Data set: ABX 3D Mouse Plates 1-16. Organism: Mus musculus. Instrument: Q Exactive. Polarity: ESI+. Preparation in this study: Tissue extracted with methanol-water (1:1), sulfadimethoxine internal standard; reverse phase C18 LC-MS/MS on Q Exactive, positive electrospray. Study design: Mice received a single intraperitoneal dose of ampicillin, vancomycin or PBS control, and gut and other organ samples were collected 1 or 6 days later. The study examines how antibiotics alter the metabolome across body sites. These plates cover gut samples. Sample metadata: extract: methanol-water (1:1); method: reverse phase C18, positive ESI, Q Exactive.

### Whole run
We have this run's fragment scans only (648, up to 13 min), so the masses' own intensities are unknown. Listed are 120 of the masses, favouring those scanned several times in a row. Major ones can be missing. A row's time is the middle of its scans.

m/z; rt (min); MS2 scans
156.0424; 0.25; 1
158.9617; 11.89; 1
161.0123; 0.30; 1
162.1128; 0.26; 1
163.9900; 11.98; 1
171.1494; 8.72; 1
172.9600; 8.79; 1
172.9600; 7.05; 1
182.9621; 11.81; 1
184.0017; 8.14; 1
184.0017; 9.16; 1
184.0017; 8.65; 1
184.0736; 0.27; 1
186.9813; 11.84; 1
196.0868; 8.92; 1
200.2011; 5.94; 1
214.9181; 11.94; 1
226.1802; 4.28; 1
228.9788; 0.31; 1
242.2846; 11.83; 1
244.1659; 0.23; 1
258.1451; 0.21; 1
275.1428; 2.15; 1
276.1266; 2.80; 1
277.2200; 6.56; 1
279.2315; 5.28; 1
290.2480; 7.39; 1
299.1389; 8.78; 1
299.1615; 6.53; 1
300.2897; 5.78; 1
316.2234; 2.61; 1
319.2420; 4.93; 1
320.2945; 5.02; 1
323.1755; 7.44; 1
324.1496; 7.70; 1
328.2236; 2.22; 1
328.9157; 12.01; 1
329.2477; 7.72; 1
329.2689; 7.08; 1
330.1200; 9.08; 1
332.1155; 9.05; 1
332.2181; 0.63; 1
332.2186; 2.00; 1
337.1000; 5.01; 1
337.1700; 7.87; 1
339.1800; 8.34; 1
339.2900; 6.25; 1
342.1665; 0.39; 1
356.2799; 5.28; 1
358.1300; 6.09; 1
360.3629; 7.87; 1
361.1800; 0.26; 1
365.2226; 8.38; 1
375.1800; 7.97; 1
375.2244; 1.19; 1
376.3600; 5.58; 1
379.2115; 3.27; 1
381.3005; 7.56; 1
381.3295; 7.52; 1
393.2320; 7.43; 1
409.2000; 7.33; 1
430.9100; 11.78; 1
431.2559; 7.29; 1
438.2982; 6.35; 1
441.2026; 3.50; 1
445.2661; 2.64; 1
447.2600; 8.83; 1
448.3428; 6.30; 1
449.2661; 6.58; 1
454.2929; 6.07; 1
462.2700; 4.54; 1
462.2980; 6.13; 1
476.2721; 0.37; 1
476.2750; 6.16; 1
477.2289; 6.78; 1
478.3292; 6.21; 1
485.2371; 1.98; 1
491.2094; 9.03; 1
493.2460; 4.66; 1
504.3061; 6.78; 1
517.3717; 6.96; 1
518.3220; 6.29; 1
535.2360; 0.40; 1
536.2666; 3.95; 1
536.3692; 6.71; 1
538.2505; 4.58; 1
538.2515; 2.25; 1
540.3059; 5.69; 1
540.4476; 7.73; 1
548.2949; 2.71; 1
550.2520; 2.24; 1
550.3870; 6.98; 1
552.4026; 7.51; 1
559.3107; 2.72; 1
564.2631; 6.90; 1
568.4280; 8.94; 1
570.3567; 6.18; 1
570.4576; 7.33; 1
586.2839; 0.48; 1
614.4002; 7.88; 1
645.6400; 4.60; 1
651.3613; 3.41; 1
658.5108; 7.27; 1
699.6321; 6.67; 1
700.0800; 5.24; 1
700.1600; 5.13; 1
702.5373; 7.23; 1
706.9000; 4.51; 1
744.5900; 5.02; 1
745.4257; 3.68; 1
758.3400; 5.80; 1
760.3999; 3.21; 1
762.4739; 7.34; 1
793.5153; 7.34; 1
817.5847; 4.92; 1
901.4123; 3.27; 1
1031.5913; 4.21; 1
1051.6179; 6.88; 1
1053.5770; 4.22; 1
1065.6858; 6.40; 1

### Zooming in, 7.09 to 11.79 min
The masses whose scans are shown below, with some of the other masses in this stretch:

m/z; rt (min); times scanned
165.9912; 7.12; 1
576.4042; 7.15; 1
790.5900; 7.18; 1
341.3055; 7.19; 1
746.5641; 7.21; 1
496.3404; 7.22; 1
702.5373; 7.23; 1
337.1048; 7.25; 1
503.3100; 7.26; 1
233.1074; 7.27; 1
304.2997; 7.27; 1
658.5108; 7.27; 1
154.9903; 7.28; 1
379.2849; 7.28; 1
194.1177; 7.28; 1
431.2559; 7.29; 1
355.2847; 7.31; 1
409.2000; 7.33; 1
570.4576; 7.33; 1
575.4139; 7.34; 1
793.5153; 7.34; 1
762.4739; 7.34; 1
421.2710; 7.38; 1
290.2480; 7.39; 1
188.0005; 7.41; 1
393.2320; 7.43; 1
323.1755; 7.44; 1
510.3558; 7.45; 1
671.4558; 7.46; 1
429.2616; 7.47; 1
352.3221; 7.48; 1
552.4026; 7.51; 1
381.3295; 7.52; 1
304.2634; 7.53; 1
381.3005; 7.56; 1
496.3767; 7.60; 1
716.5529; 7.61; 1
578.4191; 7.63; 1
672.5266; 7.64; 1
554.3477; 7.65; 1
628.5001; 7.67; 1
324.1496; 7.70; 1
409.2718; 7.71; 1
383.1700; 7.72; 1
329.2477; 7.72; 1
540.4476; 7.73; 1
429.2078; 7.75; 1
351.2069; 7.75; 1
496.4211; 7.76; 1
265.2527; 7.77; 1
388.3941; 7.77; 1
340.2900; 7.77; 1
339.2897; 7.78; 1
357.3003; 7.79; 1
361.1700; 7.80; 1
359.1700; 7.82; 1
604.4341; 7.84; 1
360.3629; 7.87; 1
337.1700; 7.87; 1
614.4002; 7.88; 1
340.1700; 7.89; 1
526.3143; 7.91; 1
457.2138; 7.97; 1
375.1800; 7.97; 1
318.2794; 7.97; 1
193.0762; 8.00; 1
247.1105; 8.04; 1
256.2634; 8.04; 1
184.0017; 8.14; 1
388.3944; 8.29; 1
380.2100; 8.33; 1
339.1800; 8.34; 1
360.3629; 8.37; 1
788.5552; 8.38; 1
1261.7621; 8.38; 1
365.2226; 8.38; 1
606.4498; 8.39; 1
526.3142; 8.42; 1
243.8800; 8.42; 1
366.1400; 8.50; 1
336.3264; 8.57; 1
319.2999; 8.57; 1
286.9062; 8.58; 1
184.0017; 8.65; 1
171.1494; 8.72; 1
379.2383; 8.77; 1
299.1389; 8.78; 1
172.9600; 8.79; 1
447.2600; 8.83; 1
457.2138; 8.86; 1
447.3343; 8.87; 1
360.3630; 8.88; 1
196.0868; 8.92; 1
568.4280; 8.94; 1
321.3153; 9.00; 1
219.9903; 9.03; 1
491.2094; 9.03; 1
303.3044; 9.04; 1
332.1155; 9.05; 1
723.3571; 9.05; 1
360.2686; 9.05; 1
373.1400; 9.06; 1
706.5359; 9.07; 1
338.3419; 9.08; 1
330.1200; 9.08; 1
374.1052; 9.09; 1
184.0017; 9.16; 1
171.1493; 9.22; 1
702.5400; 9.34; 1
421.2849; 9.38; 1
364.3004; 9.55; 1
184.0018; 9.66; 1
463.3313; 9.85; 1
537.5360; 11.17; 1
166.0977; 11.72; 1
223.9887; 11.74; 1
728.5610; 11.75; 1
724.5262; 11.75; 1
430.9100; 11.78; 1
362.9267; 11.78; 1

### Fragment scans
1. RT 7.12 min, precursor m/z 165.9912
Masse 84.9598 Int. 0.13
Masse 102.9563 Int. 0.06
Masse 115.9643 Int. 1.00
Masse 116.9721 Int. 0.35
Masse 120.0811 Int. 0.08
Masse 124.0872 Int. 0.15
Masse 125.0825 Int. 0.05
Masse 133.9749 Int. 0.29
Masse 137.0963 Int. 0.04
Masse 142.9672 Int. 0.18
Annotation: Reads as inorganic or metal-containing ion. Confidence 0.80.

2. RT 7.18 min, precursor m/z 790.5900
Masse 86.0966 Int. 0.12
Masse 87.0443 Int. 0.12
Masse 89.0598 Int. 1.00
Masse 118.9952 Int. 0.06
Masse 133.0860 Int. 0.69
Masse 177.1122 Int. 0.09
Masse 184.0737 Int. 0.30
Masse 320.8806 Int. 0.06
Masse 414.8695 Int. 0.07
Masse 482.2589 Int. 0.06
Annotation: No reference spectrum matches. No confident formula. Small ions: 133.0860 C6H13O3+, 89.0598 C4H9O2+, 87.0443 C4H7O2+, 86.0966 C5H12N+.

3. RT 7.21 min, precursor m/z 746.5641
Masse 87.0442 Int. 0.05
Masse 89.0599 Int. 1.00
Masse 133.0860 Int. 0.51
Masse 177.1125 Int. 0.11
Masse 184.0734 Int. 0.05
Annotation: Fragments: 177.1125 C8H17O4+, 133.0860 C6H13O3+, 89.0599 C4H9O2+. C37H80NO13+; most likely C37H76O13 as [M+NH4]+. No structure assigned. Confidence 0.88.
Structure candidates for C37H76O13 [M+NH4]+, most likely first:
0.46 CCCCCCCCCCCCCOCCOCCOCCOCCOCCOCCOCCOCCOCCOCCOCCOCCO
0.04 CC(C)CCCCCCCCCCOCCOCCOCCOCCOCCOCCOCCOCCOCCOCCOCCOCCO
0.50 not listed

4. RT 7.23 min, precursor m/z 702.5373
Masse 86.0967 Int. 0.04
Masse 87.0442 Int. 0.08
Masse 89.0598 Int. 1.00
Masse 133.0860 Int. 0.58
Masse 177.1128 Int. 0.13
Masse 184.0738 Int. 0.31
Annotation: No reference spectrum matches. No confident formula. Small ions: 133.0860 C6H13O3+, 89.0598 C4H9O2+, 87.0442 C4H7O2+.

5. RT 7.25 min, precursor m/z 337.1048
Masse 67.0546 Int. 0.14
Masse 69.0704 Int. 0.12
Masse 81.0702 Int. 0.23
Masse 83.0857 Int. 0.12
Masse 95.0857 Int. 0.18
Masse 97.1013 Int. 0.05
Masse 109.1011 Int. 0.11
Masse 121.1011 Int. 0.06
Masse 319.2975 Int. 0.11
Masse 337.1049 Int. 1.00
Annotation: Assigned ions: 95.0857 C7H11+, 83.0857 C6H11+, 81.0702 C6H9+, 67.0546 C5H7+. C18H18NaO5+; most likely C18H18O5 as [M+Na]+. No structure assigned. Confidence 0.74.

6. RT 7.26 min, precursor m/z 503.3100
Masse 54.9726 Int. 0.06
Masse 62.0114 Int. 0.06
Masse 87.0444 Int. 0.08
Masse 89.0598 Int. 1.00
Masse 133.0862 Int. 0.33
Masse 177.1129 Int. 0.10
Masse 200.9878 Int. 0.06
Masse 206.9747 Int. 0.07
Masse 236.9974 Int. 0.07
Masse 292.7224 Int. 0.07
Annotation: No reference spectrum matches. No confident formula. Small ions: 133.0862 C6H13O3+, 89.0598 C4H9O2+, 87.0444 C4H7O2+.

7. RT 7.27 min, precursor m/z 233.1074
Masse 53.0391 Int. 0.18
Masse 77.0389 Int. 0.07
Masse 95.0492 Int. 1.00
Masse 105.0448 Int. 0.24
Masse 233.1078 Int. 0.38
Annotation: Peaks explained: 105.0448 C6H5N2+, 77.0389 C6H5+, 53.0391 C4H5+. C16H13N2+; most likely C16H12N2 as [M+H]+. No structure assigned. Much of the strong signal is not assigned to this ion.

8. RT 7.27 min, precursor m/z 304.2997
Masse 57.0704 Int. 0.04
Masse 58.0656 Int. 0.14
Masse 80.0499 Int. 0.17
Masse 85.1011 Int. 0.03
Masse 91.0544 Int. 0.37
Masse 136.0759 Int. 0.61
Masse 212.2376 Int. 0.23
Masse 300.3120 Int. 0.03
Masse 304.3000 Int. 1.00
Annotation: Ion formula probably C21H38N+. Confidence 0.83.

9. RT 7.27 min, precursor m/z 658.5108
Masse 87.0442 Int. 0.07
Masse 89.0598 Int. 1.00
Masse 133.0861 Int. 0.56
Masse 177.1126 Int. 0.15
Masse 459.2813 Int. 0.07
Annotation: Assigned product ions: 459.2813 C20H43O11+, 177.1126 C8H17O4+, 133.0861 C6H13O3+, 89.0598 C4H9O2+, 87.0442 C4H7O2+. C33H72NO11+; most likely C33H68O11 as [M+NH4]+. No structure assigned. Confidence 0.78.
Structure candidates for C33H68O11 [M+NH4]+, most likely first:
0.23 C13-Alcohol-10-ethoxylate, CCCCCCCCCCCCCOCCOCCOCCOCCOCCOCCOCCOCCOCCOCCO
0.20 CCCCCCCCCCCC(C)OCCOCCOCCOCCOCCOCCOCCOCCOCCOCCO
0.05 CC(C)CCCCCCCCCCOCCOCCOCCOCCOCCOCCOCCOCCOCCOCCO
0.52 not listed

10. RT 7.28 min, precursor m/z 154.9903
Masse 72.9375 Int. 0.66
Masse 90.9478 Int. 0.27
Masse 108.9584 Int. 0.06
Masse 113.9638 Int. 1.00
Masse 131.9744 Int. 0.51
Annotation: Reads as inorganic or metal-containing ion. Confidence 0.80.

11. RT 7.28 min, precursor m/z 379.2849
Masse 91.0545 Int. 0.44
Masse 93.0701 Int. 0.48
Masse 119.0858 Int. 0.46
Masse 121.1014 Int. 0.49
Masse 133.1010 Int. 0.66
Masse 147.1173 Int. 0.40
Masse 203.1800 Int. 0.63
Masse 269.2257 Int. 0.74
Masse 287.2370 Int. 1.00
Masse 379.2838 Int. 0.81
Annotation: Fragments: 287.2370 C20H31O+, 269.2257 C20H29+, 203.1800 C15H23+, 133.1010 C10H13+. C23H39O4+; most likely C23H38O4 as [M+H]+. No structure assigned. Confidence 0.99. Class: Glycerolipids.

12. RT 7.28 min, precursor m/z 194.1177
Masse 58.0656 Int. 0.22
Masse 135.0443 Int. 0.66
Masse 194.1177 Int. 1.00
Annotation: [M]+ of C11H16NO2; best candidate, uncertain: (4-carboxyphenyl)methyl-trimethylazanium, C[N+](C)(C)Cc1ccc(C(=O)O)cc1. Confidence 0.58.
Structure candidates for C11H16NO2 [M]+, most likely first:
0.58 (4-carboxyphenyl)methyl-trimethylazanium, C[N+](C)(C)Cc1ccc(C(=O)O)cc1
0.06 (3-carboxyphenyl)methyl-trimethylazanium, C[N+](C)(C)Cc1cccc(C(=O)O)c1
0.36 not listed

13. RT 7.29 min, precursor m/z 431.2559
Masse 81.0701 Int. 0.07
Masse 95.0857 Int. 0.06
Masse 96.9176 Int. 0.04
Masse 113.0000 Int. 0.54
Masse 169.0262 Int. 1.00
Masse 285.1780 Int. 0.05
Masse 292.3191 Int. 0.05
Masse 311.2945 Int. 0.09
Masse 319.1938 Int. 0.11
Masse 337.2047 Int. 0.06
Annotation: Ion formula probably C24H35N2O5+. This scan alone may not settle the call. Much of the strong signal is not assigned to this ion.

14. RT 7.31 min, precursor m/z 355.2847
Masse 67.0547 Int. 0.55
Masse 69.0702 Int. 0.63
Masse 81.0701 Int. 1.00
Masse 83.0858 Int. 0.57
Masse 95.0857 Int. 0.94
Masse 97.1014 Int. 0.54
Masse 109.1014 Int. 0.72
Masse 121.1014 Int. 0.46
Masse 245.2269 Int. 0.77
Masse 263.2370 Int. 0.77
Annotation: Fragments: 263.2370 C18H31O+, 245.2269 C18H29+, 95.0857 C7H11+, 81.0701 C6H9+. C21H39O4+; most likely C21H38O4 as [M+H]+. No structure assigned. Confidence 0.97.

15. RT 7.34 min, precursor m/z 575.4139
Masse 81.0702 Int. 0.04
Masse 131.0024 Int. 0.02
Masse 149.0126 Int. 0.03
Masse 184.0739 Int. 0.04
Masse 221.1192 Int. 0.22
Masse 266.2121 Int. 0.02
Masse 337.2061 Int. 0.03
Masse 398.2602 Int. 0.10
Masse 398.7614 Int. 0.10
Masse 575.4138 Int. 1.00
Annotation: The ion is C29H60NaO9+. Another ion of the same compound would help confirm this.

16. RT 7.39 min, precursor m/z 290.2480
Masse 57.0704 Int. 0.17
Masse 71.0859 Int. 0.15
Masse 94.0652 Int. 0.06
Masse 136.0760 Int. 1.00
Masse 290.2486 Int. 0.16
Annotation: Assigned ions: 136.0760 C8H10NO+, 94.0652 C6H8N+, 71.0859 C5H11+, 57.0704 C4H9+. C19H32NO+; most likely C19H31NO as [M+H]+. No structure assigned. Confidence 0.97.

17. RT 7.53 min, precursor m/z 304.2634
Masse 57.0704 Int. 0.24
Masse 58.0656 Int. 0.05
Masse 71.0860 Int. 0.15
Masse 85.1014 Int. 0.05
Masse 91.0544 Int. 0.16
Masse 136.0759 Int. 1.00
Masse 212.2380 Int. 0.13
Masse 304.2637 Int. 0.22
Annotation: Fragments: 212.2380 C14H30N+, 136.0759 C8H10NO+, 91.0544 C7H7+, 85.1014 C6H13+, 71.0860 C5H11+, 57.0704 C4H9+. The ion is C20H34NO+. Confidence 0.99.
Structure candidates for C20H33NO [M+H]+, most likely first:
0.10 N-(4-dodecylphenyl)acetamide, CCCCCCCCCCCCc1ccc(NC(C)=O)cc1
0.90 not listed

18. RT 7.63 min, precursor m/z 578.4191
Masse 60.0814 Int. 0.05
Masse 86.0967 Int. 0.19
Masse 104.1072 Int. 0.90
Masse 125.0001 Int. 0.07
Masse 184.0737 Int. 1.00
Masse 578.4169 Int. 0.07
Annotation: Assigned product ions: 184.0737 C5H15NO4P+, 104.1072 C5H14NO+. LPC 22:1, C30H60NO7P, [M+H]+; lysophosphatidylcholine by its class-specific fragments.

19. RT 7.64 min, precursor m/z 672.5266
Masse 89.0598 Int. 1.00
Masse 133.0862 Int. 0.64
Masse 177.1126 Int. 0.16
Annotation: Fragment formulas: 177.1126 C8H17O4+, 133.0862 C6H13O3+, 89.0598 C4H9O2+. C34H74NO11+; most likely C34H70O11 as [M+NH4]+. No structure assigned. Confidence 0.92.
Structure candidates for C34H70O11 [M+NH4]+, most likely first:
0.28 CCCCCCCCCCCCCCOCCOCCOCCOCCOCCOCCOCCOCCOCCOCCO
0.05 CCCCCCCCCCCCC(C)OCCOCCOCCOCCOCCOCCOCCOCCOCCOCCO (in silico)
0.67 not listed

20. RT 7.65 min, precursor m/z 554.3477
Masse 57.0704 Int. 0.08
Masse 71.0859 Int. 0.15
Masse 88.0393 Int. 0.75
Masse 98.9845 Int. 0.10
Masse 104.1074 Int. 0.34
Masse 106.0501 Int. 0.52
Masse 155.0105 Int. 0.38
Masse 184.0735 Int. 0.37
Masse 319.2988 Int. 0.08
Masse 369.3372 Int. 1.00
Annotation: [M+H]+ of LPS 20:0, C26H52NO9P. Confidence 0.91.

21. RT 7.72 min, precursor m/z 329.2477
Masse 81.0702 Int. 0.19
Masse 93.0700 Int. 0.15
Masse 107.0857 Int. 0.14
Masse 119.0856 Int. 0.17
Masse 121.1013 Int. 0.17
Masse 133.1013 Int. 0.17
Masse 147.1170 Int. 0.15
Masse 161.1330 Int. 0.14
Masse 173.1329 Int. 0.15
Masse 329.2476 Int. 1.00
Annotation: Fragment formulas: 133.1013 C10H13+, 121.1013 C9H13+, 119.0856 C9H11+, 81.0702 C6H9+. The ion is C22H33O2+. Confidence 1.00.

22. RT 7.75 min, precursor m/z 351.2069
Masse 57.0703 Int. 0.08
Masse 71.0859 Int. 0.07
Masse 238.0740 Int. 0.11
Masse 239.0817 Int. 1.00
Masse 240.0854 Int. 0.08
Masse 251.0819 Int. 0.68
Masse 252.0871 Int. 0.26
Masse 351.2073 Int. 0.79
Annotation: Assigned product ions: 251.0819 C15H11N2O2+, 239.0817 C14H11N2O2+, 71.0859 C5H11+, 57.0703 C4H9+. C22H27N2O2+; most likely C22H26N2O2 as [M+H]+. No structure assigned. Confidence 0.99. Class: Anthracenes.
Structure candidates for C22H26N2O2 [M+H]+, most likely first:
0.07 CCCCC(CC)CNc1ccc(N)c2c1C(=O)c1ccccc1C2=O (in silico)
0.06 1-amino-4-(octylamino)anthracene-9,10-dione, CCCCCCCCNc1ccc(N)c2c1C(=O)c1ccccc1C2=O
0.87 not listed

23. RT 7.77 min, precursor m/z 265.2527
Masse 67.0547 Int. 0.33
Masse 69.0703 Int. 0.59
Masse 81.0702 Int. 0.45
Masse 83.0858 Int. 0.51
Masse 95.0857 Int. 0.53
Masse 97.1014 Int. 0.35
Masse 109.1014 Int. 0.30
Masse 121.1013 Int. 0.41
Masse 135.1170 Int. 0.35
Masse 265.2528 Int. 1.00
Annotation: Fragments: 95.0857 C7H11+, 83.0858 C6H11+, 69.0703 C5H9+. The ion is C18H33O+. Confidence 1.00. Class: Fatty Acyls.

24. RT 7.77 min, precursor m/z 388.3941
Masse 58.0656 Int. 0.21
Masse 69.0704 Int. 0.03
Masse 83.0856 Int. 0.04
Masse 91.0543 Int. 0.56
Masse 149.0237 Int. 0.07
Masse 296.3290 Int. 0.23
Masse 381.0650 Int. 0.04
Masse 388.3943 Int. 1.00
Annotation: Fragments: 91.0543 C7H7+, 58.0656 C3H8N+. N-Benzyldimethylstearyl ammonium, CCCCCCCCCCCCCCCCCC[N+](C)(C)Cc1ccccc1 or a close isomer (C27H50N, [M]+). Confidence 0.96.

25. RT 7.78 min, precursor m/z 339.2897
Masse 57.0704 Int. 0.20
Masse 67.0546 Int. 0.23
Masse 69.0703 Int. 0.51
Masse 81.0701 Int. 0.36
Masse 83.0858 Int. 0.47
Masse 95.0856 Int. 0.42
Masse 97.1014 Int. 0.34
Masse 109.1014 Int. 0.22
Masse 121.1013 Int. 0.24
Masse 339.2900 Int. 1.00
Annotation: Assigned product ions: 83.0858 C6H11+, 69.0703 C5H9+. The ion is C21H39O3+. Confidence 1.00.

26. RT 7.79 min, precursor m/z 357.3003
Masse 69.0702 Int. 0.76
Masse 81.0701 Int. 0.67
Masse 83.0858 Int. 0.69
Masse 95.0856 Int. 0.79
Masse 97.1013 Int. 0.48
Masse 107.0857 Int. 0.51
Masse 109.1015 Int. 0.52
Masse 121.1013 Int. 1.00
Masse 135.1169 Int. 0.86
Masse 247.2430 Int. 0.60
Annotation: Assigned ions: 135.1169 C10H15+, 121.1013 C9H13+, 95.0856 C7H11+. A weak lead: MG 18:1, C21H40O4, [M+H]+. Confidence 0.51.

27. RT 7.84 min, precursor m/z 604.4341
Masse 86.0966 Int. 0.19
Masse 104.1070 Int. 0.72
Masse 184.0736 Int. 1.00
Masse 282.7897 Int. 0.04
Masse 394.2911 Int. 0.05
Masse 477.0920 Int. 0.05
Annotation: Assigned ions: 184.0736 C5H15NO4P+, 104.1070 C5H14NO+, 86.0966 C5H12N+. Lipid: LPC 24:2 (C32H62NO7P, [M+H]+).

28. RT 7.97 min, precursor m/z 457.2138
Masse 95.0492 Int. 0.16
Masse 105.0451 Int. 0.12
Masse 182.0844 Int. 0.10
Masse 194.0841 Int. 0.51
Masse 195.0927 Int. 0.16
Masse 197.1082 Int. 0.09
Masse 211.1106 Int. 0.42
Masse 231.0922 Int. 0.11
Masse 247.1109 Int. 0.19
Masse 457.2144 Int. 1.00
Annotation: Fragments: 231.0922 C16H11N2+, 195.0927 C13H11N2+, 105.0451 C6H5N2+. Putatively Sudan Black B (C29H24N6, [M+H]+): CC1(C)Nc2cccc3c(N=Nc4ccc(N=Nc5ccccc5)c5ccccc45)ccc(c23)N1

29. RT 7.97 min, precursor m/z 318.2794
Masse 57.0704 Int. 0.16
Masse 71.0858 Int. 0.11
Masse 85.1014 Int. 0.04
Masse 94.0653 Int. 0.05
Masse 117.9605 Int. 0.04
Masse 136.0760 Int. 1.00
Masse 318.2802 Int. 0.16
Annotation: Fragment formulas: 136.0760 C8H10NO+, 94.0653 C6H8N+, 85.1014 C6H13+, 71.0858 C5H11+, 57.0704 C4H9+. The ion is C21H36NO+. Confidence 0.99.

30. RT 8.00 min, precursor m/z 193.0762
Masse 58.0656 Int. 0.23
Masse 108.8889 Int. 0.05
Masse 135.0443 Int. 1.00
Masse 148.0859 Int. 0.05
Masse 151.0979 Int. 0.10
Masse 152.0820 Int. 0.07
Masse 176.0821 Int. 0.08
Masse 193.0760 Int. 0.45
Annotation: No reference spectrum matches. No confident formula. Small ions: 58.0656 C3H8N+.

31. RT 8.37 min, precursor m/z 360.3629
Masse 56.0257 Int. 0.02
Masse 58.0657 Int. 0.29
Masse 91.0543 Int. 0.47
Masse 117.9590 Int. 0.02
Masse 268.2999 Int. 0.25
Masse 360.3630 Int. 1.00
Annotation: Fragment formulas: 268.2999 C18H38N+, 91.0543 C7H7+, 58.0657 C3H8N+. Cetalkonium, CCCCCCCCCCCCCCCC[N+](C)(C)Cc1ccccc1 or a close isomer (C25H46N, [M]+). Confidence 0.97.

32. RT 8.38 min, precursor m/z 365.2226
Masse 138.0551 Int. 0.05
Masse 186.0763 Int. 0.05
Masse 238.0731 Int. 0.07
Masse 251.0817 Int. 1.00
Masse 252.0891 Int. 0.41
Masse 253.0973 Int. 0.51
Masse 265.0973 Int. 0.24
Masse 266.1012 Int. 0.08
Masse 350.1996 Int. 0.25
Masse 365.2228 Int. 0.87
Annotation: C23H29N2O2+; most likely C23H28N2O2 as [M+H]+. No structure assigned. Confidence 0.97.
Structure candidates for C23H28N2O2 [M+H]+, most likely first:
0.47 1-(methylamino)-4-(octylamino)anthracene-9,10-dione, CCCCCCCCNc1ccc(NC)c2c1C(=O)c1ccccc1C2=O
0.18 1-(2-ethylhexylamino)-4-(methylamino)anthracene-9,10-dione, CCCCC(CC)CNc1ccc(NC)c2c1C(=O)c1ccccc1C2=O
0.35 not listed

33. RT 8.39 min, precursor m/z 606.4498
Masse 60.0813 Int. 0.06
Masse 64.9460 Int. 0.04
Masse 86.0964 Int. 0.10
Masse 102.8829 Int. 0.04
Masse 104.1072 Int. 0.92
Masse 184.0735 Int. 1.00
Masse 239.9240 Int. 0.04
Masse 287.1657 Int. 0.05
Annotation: Fragment formulas: 184.0735 C5H15NO4P+, 104.1072 C5H14NO+. Level 3: LPC 24:1 | C32H64NO7P | [M+H]+.

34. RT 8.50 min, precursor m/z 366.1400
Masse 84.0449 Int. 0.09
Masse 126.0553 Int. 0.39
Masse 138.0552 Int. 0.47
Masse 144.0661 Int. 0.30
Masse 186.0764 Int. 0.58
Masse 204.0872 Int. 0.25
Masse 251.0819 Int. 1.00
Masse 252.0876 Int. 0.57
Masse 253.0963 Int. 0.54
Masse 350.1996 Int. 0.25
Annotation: Fragment formulas: 252.0876 C12H14NO5+, 186.0764 C8H12NO4+. C14H24NO10+; most likely C14H23NO10 as [M+H]+. No structure assigned. Confidence 0.80.
Structure candidates for C14H25NO11 [M+H-H2O]+, most likely first:
0.13 Glycan Lacto-N-biose, CC(=O)NC1C(O)OC(CO)C(O)C1OC1OC(CO)C(O)C(O)C1O
0.05 beta-GalNAc-(1->4)-Gal, CC(=O)NC1C(OC2C(CO)OC(O)C(O)C2O)OC(CO)C(O)C1O
0.04 beta-GlcpNAc-(1->6)-Galp, CC(=O)NC1C(OCC2OC(O)C(O)C(O)C2O)OC(CO)C(O)C1O
0.04 beta-GalpNAc-(1->2)-Galp, CC(=O)NC1C(OC2C(O)OC(CO)C(O)C2O)OC(CO)C(O)C1O
0.04 GlcNAcbeta1-3Galbeta, CC(=O)NC1C(OC2C(O)C(O)OC(CO)C2O)OC(CO)C(O)C1O
0.70 not listed

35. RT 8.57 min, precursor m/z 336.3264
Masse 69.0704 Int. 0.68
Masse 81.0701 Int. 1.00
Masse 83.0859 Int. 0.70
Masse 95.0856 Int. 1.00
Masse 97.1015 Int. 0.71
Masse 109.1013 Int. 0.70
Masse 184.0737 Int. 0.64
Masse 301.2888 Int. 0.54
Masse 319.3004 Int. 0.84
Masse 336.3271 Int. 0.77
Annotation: Assigned ions: 95.0856 C7H11+, 81.0701 C6H9+. Formula only (level 4): C22H41NO, [M+H]+.

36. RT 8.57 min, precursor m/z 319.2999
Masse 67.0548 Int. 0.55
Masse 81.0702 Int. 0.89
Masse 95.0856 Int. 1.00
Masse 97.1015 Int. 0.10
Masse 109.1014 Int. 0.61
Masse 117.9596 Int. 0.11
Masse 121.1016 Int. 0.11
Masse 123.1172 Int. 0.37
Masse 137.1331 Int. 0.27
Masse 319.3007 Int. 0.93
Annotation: Elutes with scan 35, and together they fit one molecule, C22H41NO, as [M+H]+ there and [M+H-NH3]+ here. That would make the ion C22H39O+.

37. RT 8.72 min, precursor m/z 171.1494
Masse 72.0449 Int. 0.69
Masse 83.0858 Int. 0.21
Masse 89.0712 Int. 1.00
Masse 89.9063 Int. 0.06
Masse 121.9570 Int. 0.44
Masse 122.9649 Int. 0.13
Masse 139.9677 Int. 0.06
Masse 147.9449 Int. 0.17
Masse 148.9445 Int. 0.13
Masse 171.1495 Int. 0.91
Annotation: Peaks explained: 89.0712 C3H9N2O+, 83.0858 C6H11+, 72.0449 C3H6NO+. C9H19N2O+; most likely C9H18N2O as [M+H]+. No structure assigned. Confidence 0.99.
Structure candidates for C9H18N2O [M+H]+, most likely first:
0.49 3-Cyclohexyl-1,1-dimethylurea, CN(C)C(=O)NC1CCCCC1
0.51 not listed

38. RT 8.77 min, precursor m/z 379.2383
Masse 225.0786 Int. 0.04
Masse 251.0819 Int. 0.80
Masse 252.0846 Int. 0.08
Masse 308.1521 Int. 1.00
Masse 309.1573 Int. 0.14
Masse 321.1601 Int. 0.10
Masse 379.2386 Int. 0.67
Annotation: Assigned product ions: 321.1601 C20H21N2O2+, 251.0819 C15H11N2O2+. C24H31N2O2+; most likely C24H30N2O2 as [M+H]+. No structure assigned. Confidence 1.00.
Structure candidates for C24H30N2O2 [M+H]+, most likely first:
0.48 1,4-bis(pentylamino)anthracene-9,10-dione, CCCCCNc1ccc(NCCCCC)c2c1C(=O)c1ccccc1C2=O
0.05 1,4-bis(3-methylbutylamino)anthracene-9,10-dione, CC(C)CCNc1ccc(NCCC(C)C)c2c1C(=O)c1ccccc1C2=O
0.04 1,4-bis(2-methylbutylamino)anthracene-9,10-dione, CCC(C)CNc1ccc(NCC(C)CC)c2c1C(=O)c1ccccc1C2=O
0.03 1,5-bis(pentylamino)anthracene-9,10-dione, CCCCCNc1cccc2c1C(=O)c1cccc(NCCCCC)c1C2=O
0.40 not listed

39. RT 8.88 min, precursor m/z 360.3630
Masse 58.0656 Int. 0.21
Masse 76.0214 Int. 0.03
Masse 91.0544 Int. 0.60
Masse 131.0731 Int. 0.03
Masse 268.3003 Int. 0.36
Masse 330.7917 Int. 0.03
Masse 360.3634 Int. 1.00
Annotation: Peaks explained: 268.3003 C18H38N+, 91.0544 C7H7+, 58.0656 C3H8N+. The ion is C25H46N+. Confidence 1.00.

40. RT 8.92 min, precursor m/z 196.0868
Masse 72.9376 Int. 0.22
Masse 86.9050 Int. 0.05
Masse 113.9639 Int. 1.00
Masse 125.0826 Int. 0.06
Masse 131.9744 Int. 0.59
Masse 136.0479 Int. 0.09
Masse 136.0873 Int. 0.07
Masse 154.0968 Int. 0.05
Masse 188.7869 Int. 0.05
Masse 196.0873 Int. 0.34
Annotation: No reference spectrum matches. No confident formula.

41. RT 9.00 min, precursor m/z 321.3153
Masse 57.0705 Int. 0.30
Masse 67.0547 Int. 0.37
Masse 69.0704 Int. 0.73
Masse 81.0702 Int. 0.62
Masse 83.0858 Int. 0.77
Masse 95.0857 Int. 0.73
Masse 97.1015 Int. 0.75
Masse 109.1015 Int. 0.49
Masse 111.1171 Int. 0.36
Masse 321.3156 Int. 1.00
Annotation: The ion is C22H41O+. Confidence 1.00.

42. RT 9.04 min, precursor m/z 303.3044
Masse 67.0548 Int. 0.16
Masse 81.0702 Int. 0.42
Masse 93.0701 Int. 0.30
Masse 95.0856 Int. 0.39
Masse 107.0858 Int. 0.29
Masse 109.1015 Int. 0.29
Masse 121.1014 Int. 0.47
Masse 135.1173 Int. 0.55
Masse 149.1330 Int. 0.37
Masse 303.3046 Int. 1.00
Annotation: Fragments: 135.1173 C10H15+, 121.1014 C9H13+, 81.0702 C6H9+. The ion is C22H39+. May be an in-source fragment. Confidence 0.98.

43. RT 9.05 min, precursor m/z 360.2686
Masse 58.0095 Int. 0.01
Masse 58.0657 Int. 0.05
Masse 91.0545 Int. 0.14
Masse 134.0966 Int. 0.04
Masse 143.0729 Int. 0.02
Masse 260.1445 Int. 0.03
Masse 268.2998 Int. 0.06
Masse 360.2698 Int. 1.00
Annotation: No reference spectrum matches. No confident formula. Small ions: 134.0966 C9H12N+, 91.0545 C7H7+, 58.0657 C3H8N+.

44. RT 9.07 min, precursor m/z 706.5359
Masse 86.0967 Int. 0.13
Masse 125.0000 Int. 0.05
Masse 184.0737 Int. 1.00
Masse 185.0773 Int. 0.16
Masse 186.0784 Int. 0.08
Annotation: Fragment formulas: 184.0737 C5H15NO4P+, 125.0000 C2H6O4P+, 86.0967 C5H12N+. phosphatidylcholine; PC 30:0; C38H76NO8P; [M+H]+. Sum composition; the individual chains are not resolved.

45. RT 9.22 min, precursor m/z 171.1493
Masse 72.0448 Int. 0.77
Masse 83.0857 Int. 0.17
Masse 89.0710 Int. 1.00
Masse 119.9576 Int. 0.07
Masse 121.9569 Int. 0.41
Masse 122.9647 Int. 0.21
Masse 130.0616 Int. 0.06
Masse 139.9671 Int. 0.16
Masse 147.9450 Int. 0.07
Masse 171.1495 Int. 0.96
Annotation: Assigned ions: 89.0710 C3H9N2O+, 83.0857 C6H11+, 72.0448 C3H6NO+. C9H19N2O+; most likely C9H18N2O as [M+H]+. No structure assigned. Confidence 0.99.
Structure candidates for C9H18N2O [M+H]+, most likely first:
0.49 3-Cyclohexyl-1,1-dimethylurea, CN(C)C(=O)NC1CCCCC1
0.51 not listed

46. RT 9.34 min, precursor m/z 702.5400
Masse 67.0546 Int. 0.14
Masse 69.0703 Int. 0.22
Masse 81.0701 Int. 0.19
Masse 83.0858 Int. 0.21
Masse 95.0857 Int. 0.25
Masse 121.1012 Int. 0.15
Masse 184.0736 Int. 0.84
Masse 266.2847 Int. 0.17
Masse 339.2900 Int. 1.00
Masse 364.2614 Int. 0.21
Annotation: Peaks explained: 339.2900 C21H39O3+, 184.0736 C5H15NO4P+, 95.0857 C7H11+, 69.0703 C5H9+. Probably PE O-34:2, C39H76NO7P, as [M+H]+. Confidence 0.88.

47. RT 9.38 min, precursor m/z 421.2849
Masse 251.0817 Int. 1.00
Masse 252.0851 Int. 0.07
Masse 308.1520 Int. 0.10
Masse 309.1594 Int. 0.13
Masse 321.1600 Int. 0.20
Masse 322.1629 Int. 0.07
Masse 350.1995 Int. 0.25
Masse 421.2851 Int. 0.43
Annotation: Fragments: 321.1600 C20H21N2O2+, 309.1594 C19H21N2O2+, 251.0817 C15H11N2O2+. C27H37N2O2+; most likely C27H36N2O2 as [M+H]+. No structure assigned. Confidence 1.00. Class: Anthracenes.
Structure candidates for C27H36N2O2 [M+H]+, most likely first:
0.10 1-(2-ethylhexylamino)-4-(pentylamino)anthracene-9,10-dione, CCCCCNc1ccc(NCC(CC)CCCC)c2c1C(=O)c1ccccc1C2=O
0.09 CCCCCCCCNc1ccc(NCCCCC)c2c1C(=O)c1ccccc1C2=O (in silico)
0.09 CCCCC(CC)CNc1ccc(NCCC(C)C)c2c1C(=O)c1ccccc1C2=O
0.72 not listed

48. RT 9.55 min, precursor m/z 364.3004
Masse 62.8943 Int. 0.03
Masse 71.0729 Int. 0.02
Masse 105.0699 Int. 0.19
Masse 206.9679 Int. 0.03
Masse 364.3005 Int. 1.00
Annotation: Ion formula probably C26H38N+. Confidence 0.55.

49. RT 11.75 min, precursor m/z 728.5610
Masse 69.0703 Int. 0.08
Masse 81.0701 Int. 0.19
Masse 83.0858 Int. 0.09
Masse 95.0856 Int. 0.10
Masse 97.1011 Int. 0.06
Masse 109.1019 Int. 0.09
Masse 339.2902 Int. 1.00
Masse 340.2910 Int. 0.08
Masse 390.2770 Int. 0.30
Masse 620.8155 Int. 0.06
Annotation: Assigned product ions: 390.2770 C20H41NO4P+, 339.2902 C21H39O3+, 81.0701 C6H9+. The ion is C41H79NO7P+. Confidence 1.00. Class: Glycerophospholipids.

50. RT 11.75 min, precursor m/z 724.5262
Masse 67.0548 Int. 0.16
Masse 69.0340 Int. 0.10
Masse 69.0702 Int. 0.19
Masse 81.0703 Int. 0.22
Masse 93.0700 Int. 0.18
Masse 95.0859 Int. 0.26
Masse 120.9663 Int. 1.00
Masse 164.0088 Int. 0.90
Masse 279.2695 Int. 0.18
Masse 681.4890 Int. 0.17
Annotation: Fragments: 279.2695 C19H35O+, 164.0088 C2H8NNaO4P+, 95.0859 C7H11+, 93.0700 C7H9+, 81.0703 C6H9+, 69.0702 C5H9+. The ion is C39H76NNaO7P+. Confidence 0.93.

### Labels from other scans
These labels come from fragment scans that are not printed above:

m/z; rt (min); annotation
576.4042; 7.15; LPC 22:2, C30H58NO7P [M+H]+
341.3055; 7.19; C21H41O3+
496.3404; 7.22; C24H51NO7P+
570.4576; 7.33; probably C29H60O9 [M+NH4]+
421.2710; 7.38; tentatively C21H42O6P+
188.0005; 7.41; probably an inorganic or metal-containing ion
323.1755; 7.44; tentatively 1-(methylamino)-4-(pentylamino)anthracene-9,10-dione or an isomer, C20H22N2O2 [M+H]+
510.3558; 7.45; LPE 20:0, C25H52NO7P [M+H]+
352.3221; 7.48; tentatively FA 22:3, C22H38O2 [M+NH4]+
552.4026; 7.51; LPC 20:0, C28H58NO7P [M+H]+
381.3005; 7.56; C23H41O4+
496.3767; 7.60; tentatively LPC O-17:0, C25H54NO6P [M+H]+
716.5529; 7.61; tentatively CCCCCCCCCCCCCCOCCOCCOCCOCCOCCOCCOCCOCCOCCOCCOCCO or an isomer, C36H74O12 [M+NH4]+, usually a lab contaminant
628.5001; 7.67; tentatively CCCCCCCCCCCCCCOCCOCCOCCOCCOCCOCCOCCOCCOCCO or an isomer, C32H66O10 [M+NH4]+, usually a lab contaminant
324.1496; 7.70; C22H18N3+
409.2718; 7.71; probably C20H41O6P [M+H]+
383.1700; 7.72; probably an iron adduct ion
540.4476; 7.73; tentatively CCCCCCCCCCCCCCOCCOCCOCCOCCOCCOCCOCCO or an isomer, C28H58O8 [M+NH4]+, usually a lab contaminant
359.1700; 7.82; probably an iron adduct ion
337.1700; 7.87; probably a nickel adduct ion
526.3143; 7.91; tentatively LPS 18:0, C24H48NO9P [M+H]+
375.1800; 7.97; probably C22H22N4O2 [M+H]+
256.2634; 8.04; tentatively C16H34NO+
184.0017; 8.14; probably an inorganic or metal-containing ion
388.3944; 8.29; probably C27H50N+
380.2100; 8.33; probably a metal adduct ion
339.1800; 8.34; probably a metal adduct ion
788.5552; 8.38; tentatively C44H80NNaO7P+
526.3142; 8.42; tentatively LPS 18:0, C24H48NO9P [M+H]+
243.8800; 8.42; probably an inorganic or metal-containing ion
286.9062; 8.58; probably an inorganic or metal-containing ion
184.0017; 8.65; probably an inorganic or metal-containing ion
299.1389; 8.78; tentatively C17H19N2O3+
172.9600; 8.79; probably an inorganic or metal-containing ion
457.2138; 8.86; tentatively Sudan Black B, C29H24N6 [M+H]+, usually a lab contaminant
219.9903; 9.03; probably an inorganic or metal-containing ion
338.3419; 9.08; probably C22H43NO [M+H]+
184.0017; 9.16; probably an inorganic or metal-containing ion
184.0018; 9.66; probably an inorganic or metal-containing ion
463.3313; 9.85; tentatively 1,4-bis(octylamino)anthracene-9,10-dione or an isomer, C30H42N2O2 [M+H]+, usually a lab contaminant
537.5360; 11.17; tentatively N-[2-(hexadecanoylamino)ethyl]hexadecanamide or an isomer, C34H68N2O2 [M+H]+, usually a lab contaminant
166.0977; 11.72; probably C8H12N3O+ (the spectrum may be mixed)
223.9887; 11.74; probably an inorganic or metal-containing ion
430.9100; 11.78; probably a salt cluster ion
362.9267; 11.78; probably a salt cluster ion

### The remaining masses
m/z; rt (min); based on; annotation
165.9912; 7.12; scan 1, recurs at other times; probably an inorganic or metal-containing ion (perhaps background, or a peak's tail)
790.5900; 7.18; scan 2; unknown
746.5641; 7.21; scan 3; probably C37H76O13 [M+NH4]+
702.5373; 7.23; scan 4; unknown
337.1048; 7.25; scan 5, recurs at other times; probably C18H18O5 [M+Na]+ (perhaps background, or a peak's tail)
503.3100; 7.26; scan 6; unknown
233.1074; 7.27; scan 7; probably C16H12N2 [M+H]+ (the spectrum may be mixed)
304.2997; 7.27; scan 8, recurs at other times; tentatively C21H38N+ (perhaps background, or a peak's tail)
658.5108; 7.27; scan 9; probably C33H68O11 [M+NH4]+
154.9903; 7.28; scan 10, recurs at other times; probably an inorganic or metal-containing ion (perhaps background, or a peak's tail)
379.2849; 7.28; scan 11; probably C23H38O4 [M+H]+
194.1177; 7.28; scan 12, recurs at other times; tentatively (4-carboxyphenyl)methyl-trimethylazanium, C11H16NO2 [M]+, usually a lab contaminant (perhaps background, or a peak's tail)
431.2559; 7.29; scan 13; tentatively C24H35N2O5+ (the spectrum may be mixed)
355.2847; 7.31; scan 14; probably C21H38O4 [M+H]+
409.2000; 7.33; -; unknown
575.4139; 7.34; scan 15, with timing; probably [M+Na]+ of the molecule that gives 570.4576 (C29H60O9)
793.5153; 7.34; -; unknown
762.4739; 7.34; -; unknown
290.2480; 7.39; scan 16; probably C19H31NO [M+H]+
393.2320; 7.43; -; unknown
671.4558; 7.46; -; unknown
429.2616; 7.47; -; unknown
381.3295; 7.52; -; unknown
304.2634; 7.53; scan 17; C20H34NO+
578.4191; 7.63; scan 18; LPC 22:1, C30H60NO7P [M+H]+
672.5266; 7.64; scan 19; probably C34H70O11 [M+NH4]+, in a PEG-type series, so probably a contaminant
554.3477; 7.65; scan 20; LPS 20:0, C26H52NO9P [M+H]+
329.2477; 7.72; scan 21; C22H33O2+
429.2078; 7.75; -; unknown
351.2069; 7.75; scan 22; probably C22H26N2O2 [M+H]+
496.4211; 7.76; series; likely an ethoxylated polymer, one of a series 44.026 Da apart in neutral mass
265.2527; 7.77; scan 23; C18H33O+
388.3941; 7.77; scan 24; N-Benzyldimethylstearyl ammonium or an isomer, C27H50N [M]+, usually a lab contaminant
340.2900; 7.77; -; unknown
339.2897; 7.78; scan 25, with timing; probably [M+H-H2O]+ of the molecule that gives 357.3003 (tentatively MG 18:1)
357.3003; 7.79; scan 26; tentatively MG 18:1, C21H40O4 [M+H]+
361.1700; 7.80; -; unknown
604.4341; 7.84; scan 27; LPC 24:2, C32H62NO7P [M+H]+
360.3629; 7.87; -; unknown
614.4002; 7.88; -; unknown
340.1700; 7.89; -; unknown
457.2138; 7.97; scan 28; putatively Sudan Black B, C29H24N6 [M+H]+, usually a lab contaminant
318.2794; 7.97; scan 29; C21H36NO+
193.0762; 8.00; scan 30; unknown
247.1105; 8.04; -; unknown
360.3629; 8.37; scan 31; Cetalkonium or an isomer, C25H46N [M]+, usually a lab contaminant
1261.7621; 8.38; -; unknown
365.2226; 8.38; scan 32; probably C23H28N2O2 [M+H]+
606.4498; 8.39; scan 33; LPC 24:1, C32H64NO7P [M+H]+
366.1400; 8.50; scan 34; probably C14H23NO10 [M+H]+
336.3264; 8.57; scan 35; probably C22H41NO [M+H]+
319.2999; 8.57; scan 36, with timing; probably [M+H-NH3]+ of the molecule that gives 336.3264 (C22H41NO)
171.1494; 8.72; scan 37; probably C9H18N2O [M+H]+
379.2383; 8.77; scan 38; probably C24H30N2O2 [M+H]+
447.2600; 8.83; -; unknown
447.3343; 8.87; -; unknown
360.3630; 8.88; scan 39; C25H46N+
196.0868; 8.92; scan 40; unknown
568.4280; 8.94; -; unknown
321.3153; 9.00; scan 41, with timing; probably [M+H-NH3]+ of the molecule that gives 338.3419 (C22H43NO)
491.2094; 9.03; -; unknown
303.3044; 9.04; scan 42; C22H39+
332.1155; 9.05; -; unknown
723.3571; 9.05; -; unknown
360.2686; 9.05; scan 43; unknown
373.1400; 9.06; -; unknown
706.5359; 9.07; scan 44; PC 30:0, C38H76NO8P [M+H]+
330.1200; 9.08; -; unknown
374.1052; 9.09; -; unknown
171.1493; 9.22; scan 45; probably C9H18N2O [M+H]+
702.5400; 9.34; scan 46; likely PE O-34:2, C39H76NO7P [M+H]+
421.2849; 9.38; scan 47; probably C27H36N2O2 [M+H]+
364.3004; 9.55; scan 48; tentatively C26H38N+
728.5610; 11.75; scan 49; C41H79NO7P+
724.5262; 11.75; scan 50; C39H76NNaO7P+

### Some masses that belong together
- At 7.33 min, 2 masses probably come from one molecule, C29H60O9: 570.4576 [M+NH4]+ and 575.4139 [M+Na]+.
- At 7.79 min, 2 masses probably come from one molecule, tentatively MG 18:1 (C21H40O4): 357.3003 [M+H]+ and 339.2897 [M+H-H2O]+.
- At 8.57 min, 2 masses probably come from one molecule, C22H41NO: 336.3264 [M+H]+ and 319.2999 [M+H-NH3]+.
- At 9.08 min, 2 masses probably come from one molecule, C22H43NO: 338.3419 [M+H]+ and 321.3153 [M+H-NH3]+.